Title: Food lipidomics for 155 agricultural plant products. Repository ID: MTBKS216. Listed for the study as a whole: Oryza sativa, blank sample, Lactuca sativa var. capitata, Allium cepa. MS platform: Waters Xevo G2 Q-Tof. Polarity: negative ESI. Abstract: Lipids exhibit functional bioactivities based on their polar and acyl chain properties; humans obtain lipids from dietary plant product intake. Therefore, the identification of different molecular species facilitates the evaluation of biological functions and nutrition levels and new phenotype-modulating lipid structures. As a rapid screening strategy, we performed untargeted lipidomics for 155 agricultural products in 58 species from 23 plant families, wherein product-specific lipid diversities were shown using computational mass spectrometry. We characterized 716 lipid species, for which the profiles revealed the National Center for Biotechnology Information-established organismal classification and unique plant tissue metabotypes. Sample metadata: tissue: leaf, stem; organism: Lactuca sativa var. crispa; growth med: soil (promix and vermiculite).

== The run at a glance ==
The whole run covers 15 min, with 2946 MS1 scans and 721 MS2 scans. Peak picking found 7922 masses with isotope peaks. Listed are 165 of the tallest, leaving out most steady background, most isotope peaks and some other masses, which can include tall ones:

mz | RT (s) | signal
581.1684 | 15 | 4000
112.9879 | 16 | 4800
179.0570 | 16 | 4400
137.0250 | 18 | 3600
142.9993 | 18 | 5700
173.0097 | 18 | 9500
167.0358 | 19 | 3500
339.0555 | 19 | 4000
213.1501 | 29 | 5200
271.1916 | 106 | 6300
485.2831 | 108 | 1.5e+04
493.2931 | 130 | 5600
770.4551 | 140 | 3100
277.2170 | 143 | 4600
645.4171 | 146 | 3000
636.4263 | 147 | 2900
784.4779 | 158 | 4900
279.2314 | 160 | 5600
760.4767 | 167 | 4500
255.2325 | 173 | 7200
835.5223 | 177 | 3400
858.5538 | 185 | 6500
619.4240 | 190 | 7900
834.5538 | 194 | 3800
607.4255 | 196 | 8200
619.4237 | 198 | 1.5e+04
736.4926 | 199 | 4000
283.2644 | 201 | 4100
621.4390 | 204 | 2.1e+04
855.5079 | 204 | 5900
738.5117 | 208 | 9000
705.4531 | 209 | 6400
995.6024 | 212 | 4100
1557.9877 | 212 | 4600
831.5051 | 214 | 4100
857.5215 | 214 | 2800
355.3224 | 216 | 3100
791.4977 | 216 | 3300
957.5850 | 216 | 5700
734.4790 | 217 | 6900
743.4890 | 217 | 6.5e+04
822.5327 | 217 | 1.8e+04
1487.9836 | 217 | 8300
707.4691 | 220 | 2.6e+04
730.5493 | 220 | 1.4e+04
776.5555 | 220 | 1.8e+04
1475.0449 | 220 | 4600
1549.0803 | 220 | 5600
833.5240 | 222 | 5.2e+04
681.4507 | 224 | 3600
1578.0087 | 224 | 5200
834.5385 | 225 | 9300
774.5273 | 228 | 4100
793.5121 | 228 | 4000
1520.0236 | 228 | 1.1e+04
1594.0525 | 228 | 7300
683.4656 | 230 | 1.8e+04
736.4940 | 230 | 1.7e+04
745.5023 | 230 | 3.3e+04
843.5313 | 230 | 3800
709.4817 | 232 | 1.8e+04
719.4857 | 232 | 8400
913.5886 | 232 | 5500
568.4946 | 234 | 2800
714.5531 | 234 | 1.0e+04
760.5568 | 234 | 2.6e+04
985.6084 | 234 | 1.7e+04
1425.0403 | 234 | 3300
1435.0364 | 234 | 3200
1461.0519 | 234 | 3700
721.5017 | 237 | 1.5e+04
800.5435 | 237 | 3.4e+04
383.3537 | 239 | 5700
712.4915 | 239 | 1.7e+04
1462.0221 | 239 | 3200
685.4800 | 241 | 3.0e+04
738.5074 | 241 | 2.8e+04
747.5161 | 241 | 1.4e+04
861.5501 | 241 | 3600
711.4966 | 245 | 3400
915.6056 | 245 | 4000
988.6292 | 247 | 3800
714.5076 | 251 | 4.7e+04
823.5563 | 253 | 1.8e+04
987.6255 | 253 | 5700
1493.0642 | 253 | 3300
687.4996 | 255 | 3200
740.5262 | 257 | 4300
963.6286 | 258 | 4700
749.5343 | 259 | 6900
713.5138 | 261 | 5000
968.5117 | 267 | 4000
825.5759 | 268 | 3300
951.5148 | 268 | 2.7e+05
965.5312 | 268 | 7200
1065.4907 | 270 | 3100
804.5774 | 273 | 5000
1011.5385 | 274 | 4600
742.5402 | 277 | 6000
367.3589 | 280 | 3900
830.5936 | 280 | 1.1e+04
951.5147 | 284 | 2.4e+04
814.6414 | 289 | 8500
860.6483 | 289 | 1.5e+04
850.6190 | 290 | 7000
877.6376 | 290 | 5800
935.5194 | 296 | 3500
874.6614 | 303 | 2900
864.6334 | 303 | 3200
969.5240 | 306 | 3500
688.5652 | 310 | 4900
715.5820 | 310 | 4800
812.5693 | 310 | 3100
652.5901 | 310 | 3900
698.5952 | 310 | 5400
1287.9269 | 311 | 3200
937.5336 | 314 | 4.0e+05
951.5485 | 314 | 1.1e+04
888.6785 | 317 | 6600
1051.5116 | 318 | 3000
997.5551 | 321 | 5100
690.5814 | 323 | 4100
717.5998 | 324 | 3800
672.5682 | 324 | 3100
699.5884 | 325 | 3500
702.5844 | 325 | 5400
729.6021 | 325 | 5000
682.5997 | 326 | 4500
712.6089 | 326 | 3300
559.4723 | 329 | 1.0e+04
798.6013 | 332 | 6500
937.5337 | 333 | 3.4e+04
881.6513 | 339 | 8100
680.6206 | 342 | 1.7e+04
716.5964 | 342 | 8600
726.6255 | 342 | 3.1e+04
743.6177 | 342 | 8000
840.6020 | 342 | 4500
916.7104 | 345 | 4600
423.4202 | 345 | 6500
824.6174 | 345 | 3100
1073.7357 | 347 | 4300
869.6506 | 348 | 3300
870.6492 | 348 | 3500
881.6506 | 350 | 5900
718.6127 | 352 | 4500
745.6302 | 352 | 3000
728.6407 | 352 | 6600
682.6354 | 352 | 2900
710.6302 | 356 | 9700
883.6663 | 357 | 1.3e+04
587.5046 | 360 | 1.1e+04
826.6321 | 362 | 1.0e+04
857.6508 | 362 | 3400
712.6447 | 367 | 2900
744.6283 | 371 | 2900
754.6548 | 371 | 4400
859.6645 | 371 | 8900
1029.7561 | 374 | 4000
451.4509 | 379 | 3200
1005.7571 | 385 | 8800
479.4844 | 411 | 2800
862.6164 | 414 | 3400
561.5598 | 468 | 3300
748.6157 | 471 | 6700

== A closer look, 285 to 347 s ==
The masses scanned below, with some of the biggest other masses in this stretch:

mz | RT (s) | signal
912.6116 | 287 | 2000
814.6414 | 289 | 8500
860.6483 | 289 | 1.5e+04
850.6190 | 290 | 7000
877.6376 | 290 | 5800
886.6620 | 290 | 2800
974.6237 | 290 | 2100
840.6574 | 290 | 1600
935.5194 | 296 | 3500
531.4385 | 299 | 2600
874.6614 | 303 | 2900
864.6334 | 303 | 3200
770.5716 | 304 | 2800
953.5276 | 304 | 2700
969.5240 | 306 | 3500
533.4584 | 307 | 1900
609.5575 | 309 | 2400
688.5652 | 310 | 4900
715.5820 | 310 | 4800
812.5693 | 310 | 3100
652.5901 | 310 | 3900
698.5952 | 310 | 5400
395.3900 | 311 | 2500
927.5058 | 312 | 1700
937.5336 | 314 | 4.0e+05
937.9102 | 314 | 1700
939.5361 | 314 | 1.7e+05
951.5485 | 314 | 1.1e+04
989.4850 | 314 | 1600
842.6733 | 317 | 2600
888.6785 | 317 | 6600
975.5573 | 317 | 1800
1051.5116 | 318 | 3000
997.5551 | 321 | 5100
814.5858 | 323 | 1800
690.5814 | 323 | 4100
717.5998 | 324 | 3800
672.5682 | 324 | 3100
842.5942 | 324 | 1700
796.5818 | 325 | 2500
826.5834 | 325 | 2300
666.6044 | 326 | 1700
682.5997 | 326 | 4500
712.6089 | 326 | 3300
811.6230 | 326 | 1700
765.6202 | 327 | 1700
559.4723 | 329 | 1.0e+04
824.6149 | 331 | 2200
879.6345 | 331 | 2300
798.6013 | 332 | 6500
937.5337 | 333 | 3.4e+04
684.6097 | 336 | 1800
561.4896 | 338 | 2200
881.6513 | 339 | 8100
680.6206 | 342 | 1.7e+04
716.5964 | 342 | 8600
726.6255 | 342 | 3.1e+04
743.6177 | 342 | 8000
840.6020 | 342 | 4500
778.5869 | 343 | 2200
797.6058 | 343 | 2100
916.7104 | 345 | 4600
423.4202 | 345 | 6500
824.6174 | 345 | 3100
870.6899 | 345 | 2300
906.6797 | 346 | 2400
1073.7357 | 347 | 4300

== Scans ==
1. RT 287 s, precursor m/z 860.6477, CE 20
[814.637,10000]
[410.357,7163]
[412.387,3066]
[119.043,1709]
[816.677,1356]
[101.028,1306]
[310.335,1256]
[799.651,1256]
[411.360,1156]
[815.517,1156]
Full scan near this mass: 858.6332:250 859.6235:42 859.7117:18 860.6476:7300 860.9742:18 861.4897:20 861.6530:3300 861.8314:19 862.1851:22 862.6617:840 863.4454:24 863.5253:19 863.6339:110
Ion formula C47H90NO12-; adduct and structure open. Class: Sphingolipids.

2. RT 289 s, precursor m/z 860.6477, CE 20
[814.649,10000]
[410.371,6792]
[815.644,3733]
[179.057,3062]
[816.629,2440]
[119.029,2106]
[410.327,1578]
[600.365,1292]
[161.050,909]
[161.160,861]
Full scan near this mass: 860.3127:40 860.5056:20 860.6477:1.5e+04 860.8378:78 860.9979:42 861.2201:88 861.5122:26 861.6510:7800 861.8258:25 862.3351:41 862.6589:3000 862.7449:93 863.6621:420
Ion formula C47H90NO12-; adduct and structure open. Class: Sphingolipids.

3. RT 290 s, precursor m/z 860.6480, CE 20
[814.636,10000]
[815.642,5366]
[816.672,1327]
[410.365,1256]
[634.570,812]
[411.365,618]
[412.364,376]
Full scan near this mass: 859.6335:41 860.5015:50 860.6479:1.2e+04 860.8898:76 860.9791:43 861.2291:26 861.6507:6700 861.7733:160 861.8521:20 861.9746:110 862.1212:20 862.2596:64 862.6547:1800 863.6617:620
Peaks explained: 814.636 C46H88NO10-, 411.365 C29H47O-, 410.365 C25H48NO3-. Ion formula C47H90NO12-; adduct and structure open. Class: Sphingolipids.

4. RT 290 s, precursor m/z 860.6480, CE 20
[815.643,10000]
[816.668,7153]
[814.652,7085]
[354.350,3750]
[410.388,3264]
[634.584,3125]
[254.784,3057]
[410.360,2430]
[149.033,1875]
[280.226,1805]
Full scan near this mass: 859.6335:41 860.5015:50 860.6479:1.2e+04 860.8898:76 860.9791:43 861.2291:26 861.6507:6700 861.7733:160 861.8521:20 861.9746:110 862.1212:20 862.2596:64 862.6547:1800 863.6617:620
Ion formula C47H90NO12-; adduct and structure open. Class: Sphingolipids.

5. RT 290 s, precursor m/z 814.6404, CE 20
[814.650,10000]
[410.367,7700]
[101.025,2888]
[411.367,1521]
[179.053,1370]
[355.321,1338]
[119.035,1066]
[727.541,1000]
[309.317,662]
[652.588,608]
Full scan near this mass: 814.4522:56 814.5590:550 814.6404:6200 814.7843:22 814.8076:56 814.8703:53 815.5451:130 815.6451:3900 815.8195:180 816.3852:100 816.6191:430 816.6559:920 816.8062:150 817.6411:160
Comes out with scan 1, and together they fit one molecule, C46H89NO10, as [M+HCOO]- there and [M-H]- here. Tentatively the lipid HexCer 40:1;O4 (C46H89NO10, [M-H]-).

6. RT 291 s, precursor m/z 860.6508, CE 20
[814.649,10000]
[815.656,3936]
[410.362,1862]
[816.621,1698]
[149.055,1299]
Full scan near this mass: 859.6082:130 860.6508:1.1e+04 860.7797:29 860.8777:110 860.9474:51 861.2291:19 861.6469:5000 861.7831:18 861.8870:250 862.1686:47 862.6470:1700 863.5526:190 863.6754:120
Elutes with scan 5, and together they fit one molecule, C46H89NO10, as [M-H]- there and [M+HCOO]- here. That would make the ion C47H90NO12-.

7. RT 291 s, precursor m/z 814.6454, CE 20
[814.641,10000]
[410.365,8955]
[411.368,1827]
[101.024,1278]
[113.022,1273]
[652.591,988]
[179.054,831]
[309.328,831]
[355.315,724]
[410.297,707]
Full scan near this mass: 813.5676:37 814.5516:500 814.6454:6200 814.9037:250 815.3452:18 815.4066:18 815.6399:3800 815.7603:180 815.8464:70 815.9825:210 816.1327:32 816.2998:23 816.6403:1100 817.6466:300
Comes out with scan 1, and the two masses fit one molecule, C46H89NO10, as [M+HCOO]- there and [M-H]- here. Losses from the precursor: C6H10O5 to 652.591. Tentatively the lipid HexCer 40:1;O4 (C46H89NO10, [M-H]-).

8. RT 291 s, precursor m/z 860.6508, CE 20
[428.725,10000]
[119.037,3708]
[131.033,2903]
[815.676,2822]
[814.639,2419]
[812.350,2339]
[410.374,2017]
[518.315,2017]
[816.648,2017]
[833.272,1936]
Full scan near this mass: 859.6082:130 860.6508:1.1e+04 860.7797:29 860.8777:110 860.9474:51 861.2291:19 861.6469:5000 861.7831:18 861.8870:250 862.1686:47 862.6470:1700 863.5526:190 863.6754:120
Elutes with scan 5, and the two masses fit one molecule, C46H89NO10, as [M-H]- there and [M+HCOO]- here. The ion is then C47H90NO12-.

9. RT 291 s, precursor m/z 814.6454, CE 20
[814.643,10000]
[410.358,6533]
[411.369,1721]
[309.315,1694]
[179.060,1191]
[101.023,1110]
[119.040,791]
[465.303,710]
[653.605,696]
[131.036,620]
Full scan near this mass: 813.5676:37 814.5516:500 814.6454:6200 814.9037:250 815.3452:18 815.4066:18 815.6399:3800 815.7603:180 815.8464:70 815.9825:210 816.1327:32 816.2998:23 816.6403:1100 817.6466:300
Appears at about the same time as scan 1, and the two masses fit one molecule, C46H89NO10, as [M+HCOO]- there and [M-H]- here. Peaks explained: 465.303 C23H45O9-, 309.315 C21H41O-, 101.023 C4H5O3-. Tentatively the lipid HexCer 40:1;O4 (C46H89NO10, [M-H]-).

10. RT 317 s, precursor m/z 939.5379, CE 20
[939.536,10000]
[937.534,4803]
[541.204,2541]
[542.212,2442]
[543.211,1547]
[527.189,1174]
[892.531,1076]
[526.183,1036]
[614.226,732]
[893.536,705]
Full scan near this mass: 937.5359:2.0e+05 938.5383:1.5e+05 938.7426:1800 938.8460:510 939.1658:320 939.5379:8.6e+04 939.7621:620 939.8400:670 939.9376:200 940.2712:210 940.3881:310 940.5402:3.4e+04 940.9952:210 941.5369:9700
Losses from the precursor: CH2O2 to 893.536. Formula: undetermined. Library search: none.

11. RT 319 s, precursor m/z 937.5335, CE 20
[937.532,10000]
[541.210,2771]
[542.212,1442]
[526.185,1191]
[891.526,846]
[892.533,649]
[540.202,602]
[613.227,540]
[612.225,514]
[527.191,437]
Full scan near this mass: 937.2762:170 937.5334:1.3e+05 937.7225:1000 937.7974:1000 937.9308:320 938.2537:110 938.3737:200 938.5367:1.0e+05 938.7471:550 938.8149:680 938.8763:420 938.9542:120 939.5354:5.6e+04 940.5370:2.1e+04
Losses from the precursor: CH2O2 to 891.526. Formula: undetermined. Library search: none.

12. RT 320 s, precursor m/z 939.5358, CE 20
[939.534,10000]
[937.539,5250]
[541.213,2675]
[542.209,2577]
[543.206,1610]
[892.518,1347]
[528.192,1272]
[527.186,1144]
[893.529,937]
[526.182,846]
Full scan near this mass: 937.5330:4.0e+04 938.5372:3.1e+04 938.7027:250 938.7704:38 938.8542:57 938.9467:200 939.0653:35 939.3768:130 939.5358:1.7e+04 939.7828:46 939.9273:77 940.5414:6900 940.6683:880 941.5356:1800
Losses from the precursor: CH2O2 to 893.529. Formula: undetermined. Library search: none.

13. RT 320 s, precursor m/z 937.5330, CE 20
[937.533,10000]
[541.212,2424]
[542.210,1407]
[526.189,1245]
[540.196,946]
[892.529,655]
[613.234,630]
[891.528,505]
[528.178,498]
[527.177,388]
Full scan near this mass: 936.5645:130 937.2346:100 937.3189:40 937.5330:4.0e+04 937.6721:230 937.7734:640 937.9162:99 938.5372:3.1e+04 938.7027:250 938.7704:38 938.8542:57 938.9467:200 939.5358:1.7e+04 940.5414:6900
Losses from the precursor: CH2O2 to 891.528. Formula: undetermined. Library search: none.

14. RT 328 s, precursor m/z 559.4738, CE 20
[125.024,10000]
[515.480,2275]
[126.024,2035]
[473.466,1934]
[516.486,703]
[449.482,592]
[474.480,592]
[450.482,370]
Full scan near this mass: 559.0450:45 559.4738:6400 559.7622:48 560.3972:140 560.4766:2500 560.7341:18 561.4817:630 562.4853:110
C36H63O4-; most likely C36H64O4 as [M-H]-. No structure assigned.
Chance of each structure for C36H64O4 [M-H]-:
  CCCCCCCCCCCCCCCCCCCCCCCCCCCCCC(=O)c1c(O)cc(O)cc1O (in silico) 0.20
  not listed 0.80

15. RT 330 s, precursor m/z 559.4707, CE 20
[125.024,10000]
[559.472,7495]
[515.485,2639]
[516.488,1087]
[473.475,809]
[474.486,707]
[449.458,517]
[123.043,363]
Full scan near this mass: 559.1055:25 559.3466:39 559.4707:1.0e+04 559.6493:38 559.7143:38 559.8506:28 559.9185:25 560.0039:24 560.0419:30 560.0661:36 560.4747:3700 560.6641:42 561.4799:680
C36H63O4-; most likely C36H64O4 as [M-H]-. No structure assigned.
Chance of each structure for C36H64O4 [M-H]-:
  CCCCCCCCCCCCCCCCCCCCCCCCCCCCCC(=O)c1c(O)cc(O)cc1O (in silico) 0.12
  not listed 0.88

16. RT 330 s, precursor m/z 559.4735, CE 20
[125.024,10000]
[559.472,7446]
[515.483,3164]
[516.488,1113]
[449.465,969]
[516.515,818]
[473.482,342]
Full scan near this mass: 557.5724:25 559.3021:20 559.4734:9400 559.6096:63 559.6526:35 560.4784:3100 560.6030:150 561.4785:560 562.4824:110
Fragments: 515.483 C35H63O2-, 125.024 C6H5O3-. C36H63O4-; most likely C36H64O4 as [M-H]-. No structure assigned.
Chance of each structure for C36H64O4 [M-H]-:
  CCCCCCCCCCCCCCCCCCCCCCCCCCCCCC(=O)c1c(O)cc(O)cc1O (in silico) 0.18
  not listed 0.82

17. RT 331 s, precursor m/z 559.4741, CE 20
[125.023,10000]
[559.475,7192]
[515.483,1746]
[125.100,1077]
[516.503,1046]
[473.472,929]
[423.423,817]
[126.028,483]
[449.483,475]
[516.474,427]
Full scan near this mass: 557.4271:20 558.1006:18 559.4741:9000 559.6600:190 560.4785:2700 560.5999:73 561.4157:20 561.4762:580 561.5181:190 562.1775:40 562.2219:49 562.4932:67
Peaks explained: 515.483 C35H63O2-, 473.472 C33H61O-, 125.023 C6H5O3-. C36H63O4-; most likely C36H64O4 as [M-H]-. No structure assigned.
Chance of each structure for C36H64O4 [M-H]-:
  CCCCCCCCCCCCCCCCCCCCCCCCCCCCCC(=O)c1c(O)cc(O)cc1O (in silico) 0.12
  not listed 0.88

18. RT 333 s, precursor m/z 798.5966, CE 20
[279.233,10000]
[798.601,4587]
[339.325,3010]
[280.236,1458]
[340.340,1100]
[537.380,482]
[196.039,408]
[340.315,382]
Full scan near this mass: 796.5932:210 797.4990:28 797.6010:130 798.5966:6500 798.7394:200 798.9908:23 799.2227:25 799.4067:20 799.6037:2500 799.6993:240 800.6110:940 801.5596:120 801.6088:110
Assigned ions: 339.325 C22H43O2-, 279.233 C18H31O2-. Lipid: PE 18:2_22:0 (C45H86NO8P, [M-H]-). Double-bond positions are not determined.

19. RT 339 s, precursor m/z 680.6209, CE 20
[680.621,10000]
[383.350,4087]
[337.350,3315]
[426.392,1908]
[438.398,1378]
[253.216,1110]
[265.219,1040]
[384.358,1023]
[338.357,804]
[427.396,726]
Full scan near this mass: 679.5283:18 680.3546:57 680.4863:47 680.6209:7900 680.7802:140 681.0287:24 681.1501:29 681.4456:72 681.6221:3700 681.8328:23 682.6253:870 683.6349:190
C42H82NO5-; most likely C42H83NO5 as [M-H]-. No structure assigned. Class: Sphingolipids.

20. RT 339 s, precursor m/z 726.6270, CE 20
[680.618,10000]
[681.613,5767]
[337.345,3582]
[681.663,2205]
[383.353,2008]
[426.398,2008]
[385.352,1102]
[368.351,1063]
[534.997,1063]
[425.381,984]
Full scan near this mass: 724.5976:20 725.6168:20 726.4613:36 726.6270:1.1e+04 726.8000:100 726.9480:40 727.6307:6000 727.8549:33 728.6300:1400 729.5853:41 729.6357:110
Appears at about the same time as scan 19, and together they fit one molecule, C42H83NO5, as [M-H]- there and [M+HCOO]- here. So this ion is probably C43H84NO7-.

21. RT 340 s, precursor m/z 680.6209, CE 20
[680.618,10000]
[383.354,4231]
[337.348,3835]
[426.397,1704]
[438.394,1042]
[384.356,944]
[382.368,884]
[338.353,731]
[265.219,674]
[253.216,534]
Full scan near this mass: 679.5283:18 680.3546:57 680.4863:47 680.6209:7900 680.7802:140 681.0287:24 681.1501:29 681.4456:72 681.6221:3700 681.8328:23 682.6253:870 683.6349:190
C42H82NO5-; most likely C42H83NO5 as [M-H]-. No structure assigned. Class: Sphingolipids.

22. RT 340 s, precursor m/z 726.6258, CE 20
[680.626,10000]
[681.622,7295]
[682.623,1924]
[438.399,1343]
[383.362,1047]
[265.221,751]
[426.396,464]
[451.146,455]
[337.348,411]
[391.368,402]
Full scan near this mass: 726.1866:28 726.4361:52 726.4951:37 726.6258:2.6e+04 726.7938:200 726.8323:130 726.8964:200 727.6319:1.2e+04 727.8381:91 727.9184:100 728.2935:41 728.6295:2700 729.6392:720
Elutes with scan 19, and together they fit one molecule, C42H83NO5, as [M-H]- there and [M+HCOO]- here. So this ion is probably C43H84NO7-.

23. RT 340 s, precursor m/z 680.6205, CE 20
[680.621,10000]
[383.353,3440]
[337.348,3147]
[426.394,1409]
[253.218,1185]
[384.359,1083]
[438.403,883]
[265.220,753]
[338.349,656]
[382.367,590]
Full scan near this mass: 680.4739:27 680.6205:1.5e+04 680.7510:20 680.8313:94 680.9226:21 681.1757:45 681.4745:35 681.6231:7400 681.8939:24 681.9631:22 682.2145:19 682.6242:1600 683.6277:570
Fragment formulas: 426.394 C26H52NO3-, 383.353 C24H47O3-, 337.348 C23H45O-, 253.218 C16H29O2-. Ion formula C42H82NO5-; adduct and structure open. Class: Sphingolipids.

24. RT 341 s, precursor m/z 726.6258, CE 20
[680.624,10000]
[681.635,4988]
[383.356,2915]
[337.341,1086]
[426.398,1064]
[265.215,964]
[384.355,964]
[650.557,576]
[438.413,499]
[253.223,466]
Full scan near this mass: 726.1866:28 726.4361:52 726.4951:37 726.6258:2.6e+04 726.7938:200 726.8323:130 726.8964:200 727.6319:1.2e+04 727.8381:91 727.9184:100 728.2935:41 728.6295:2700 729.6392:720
Appears at about the same time as scan 19, and together they fit one molecule, C42H83NO5, as [M-H]- there and [M+HCOO]- here. The ion is then C43H84NO7-.

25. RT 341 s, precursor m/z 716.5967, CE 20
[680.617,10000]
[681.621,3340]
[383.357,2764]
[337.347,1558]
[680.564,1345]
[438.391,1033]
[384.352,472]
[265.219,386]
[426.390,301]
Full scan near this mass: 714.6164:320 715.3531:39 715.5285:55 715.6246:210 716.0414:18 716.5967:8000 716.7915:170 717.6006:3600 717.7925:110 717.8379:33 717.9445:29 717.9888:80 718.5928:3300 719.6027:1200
Comes out with scan 19, and the two masses fit one molecule, C42H83NO5, as [M-H]- there and [M+Cl]- here. So this ion is probably C42H83ClNO5-.

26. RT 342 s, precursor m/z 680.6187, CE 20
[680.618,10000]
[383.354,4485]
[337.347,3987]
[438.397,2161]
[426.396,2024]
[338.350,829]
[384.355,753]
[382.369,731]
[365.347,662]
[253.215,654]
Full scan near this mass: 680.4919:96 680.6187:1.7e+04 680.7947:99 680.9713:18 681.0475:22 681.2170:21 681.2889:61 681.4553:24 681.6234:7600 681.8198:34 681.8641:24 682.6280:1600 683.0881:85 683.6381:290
Assigned product ions: 383.354 C24H47O3-, 337.347 C23H45O-. C42H82NO5-; most likely C42H83NO5 as [M-H]-. No structure assigned. Class: Sphingolipids.

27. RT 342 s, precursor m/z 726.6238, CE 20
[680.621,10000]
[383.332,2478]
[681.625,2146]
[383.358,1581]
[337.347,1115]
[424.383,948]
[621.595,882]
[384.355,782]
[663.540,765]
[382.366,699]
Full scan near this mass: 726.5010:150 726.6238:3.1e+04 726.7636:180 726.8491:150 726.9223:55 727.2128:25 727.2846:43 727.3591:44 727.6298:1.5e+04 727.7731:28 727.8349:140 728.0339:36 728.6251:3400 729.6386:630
Appears at about the same time as scan 19, and the two masses fit one molecule, C42H83NO5, as [M-H]- there and [M+HCOO]- here. So this ion is probably C43H84NO7-.

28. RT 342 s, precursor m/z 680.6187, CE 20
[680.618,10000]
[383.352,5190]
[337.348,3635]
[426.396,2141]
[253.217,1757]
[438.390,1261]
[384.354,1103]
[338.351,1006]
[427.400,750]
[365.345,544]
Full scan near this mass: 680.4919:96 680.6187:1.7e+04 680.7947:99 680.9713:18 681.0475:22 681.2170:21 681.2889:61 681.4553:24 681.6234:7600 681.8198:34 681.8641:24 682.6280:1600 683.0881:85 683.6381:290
C42H82NO5-; most likely C42H83NO5 as [M-H]-. No structure assigned. Class: Sphingolipids.

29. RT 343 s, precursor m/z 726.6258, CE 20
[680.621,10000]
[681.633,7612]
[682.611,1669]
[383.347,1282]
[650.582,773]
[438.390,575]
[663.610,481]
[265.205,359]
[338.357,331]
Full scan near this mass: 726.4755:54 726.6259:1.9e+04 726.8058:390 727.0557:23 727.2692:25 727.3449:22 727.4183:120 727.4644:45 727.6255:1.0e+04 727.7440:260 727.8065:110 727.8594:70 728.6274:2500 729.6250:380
Elutes with scan 19, and together they fit one molecule, C42H83NO5, as [M-H]- there and [M+HCOO]- here. That would make the ion C43H84NO7-.

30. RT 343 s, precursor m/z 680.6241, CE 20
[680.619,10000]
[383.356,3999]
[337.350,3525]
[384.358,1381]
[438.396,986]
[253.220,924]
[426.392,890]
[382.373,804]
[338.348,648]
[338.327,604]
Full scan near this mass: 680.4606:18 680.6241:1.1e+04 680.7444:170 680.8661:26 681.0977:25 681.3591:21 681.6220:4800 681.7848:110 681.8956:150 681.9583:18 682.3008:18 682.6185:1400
C42H82NO5-; most likely C42H83NO5 as [M-H]-. No structure assigned. Class: Sphingolipids.

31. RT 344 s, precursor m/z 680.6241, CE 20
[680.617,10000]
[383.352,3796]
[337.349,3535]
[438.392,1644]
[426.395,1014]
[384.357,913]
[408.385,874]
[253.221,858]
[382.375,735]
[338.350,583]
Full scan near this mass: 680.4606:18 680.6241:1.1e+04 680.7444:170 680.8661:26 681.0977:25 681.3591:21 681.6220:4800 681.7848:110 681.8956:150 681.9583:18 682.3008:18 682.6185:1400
Assigned ions: 383.352 C24H47O3-, 337.349 C23H45O-. C42H82NO5-; most likely C42H83NO5 as [M-H]-. No structure assigned. Class: Sphingolipids.

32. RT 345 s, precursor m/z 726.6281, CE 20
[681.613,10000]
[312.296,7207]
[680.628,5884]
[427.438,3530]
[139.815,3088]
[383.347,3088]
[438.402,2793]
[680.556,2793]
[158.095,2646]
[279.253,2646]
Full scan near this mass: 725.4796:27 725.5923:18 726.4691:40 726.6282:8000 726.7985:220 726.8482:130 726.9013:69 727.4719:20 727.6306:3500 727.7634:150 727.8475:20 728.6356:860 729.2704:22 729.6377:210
Comes out with scan 19, and together they fit one molecule, C42H83NO5, as [M-H]- there and [M+HCOO]- here. The ion is then C43H84NO7-.

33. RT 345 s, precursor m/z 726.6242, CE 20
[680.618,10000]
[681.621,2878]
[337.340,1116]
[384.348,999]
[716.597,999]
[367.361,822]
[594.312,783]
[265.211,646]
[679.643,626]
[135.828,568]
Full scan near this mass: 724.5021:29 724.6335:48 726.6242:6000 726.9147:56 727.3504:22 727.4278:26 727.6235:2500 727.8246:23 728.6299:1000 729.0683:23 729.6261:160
Appears at about the same time as scan 19, and the two masses fit one molecule, C42H83NO5, as [M-H]- there and [M+HCOO]- here. So this ion is probably C43H84NO7-.

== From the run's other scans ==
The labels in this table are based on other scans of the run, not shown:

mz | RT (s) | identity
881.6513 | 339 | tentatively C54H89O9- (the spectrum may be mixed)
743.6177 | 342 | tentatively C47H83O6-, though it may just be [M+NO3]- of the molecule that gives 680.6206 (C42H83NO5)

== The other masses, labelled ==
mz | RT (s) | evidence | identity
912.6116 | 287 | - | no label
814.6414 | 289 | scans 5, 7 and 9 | tentatively HexCer 40:1;O4, C46H89NO10 [M-H]-
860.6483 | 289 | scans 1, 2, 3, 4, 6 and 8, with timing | probably [M+HCOO]- of the molecule that gives 814.6414 (tentatively HexCer 40:1;O4)
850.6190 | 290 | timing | probably [M+Cl]- of the molecule that gives 814.6414 (tentatively HexCer 40:1;O4)
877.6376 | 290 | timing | probably [M+NO3]- of the molecule that gives 814.6414 (tentatively HexCer 40:1;O4)
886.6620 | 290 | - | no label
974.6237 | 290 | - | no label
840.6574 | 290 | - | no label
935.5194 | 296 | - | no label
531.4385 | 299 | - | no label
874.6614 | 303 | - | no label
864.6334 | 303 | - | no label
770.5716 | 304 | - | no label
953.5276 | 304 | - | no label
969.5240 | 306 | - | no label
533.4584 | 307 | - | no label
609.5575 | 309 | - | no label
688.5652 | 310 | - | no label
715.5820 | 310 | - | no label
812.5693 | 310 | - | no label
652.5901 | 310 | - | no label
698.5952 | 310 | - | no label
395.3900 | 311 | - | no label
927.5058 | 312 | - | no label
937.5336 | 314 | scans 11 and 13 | no label
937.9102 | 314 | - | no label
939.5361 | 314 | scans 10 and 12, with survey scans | probably an isotope peak of 937.5336
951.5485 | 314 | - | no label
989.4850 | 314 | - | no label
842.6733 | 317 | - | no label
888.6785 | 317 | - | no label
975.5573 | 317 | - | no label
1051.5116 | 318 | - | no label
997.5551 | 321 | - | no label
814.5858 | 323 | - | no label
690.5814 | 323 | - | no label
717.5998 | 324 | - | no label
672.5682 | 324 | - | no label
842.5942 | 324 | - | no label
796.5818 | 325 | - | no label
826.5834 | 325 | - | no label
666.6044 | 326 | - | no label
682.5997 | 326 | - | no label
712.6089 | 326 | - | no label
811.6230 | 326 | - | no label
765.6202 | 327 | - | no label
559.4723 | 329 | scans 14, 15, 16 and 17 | probably C36H64O4 [M-H]-
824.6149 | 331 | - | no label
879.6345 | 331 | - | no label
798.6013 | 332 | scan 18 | PE 18:2_22:0, C45H86NO8P [M-H]-
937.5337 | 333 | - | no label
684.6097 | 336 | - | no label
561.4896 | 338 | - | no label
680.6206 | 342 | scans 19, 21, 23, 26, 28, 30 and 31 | probably C42H83NO5 [M-H]-
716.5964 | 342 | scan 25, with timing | probably [M+Cl]- of the molecule that gives 680.6206 (C42H83NO5)
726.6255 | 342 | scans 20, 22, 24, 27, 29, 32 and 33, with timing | probably [M+HCOO]- of the molecule that gives 680.6206 (C42H83NO5)
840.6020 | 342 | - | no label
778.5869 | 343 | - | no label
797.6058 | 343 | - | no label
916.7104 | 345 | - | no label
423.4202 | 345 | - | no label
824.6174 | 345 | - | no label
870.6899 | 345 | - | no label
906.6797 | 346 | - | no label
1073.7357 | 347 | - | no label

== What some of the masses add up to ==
- At 289 s, 4 masses probably come from one molecule, tentatively HexCer 40:1;O4 (C46H89NO10): 814.6414 [M-H]-, 860.6483 [M+HCOO]-, 850.6190 [M+Cl]- and 877.6376 [M+NO3]-.
- At 342 s, 3 masses probably come from one molecule, C42H83NO5: 680.6206 [M-H]-, 726.6255 [M+HCOO]- and 716.5964 [M+Cl]-.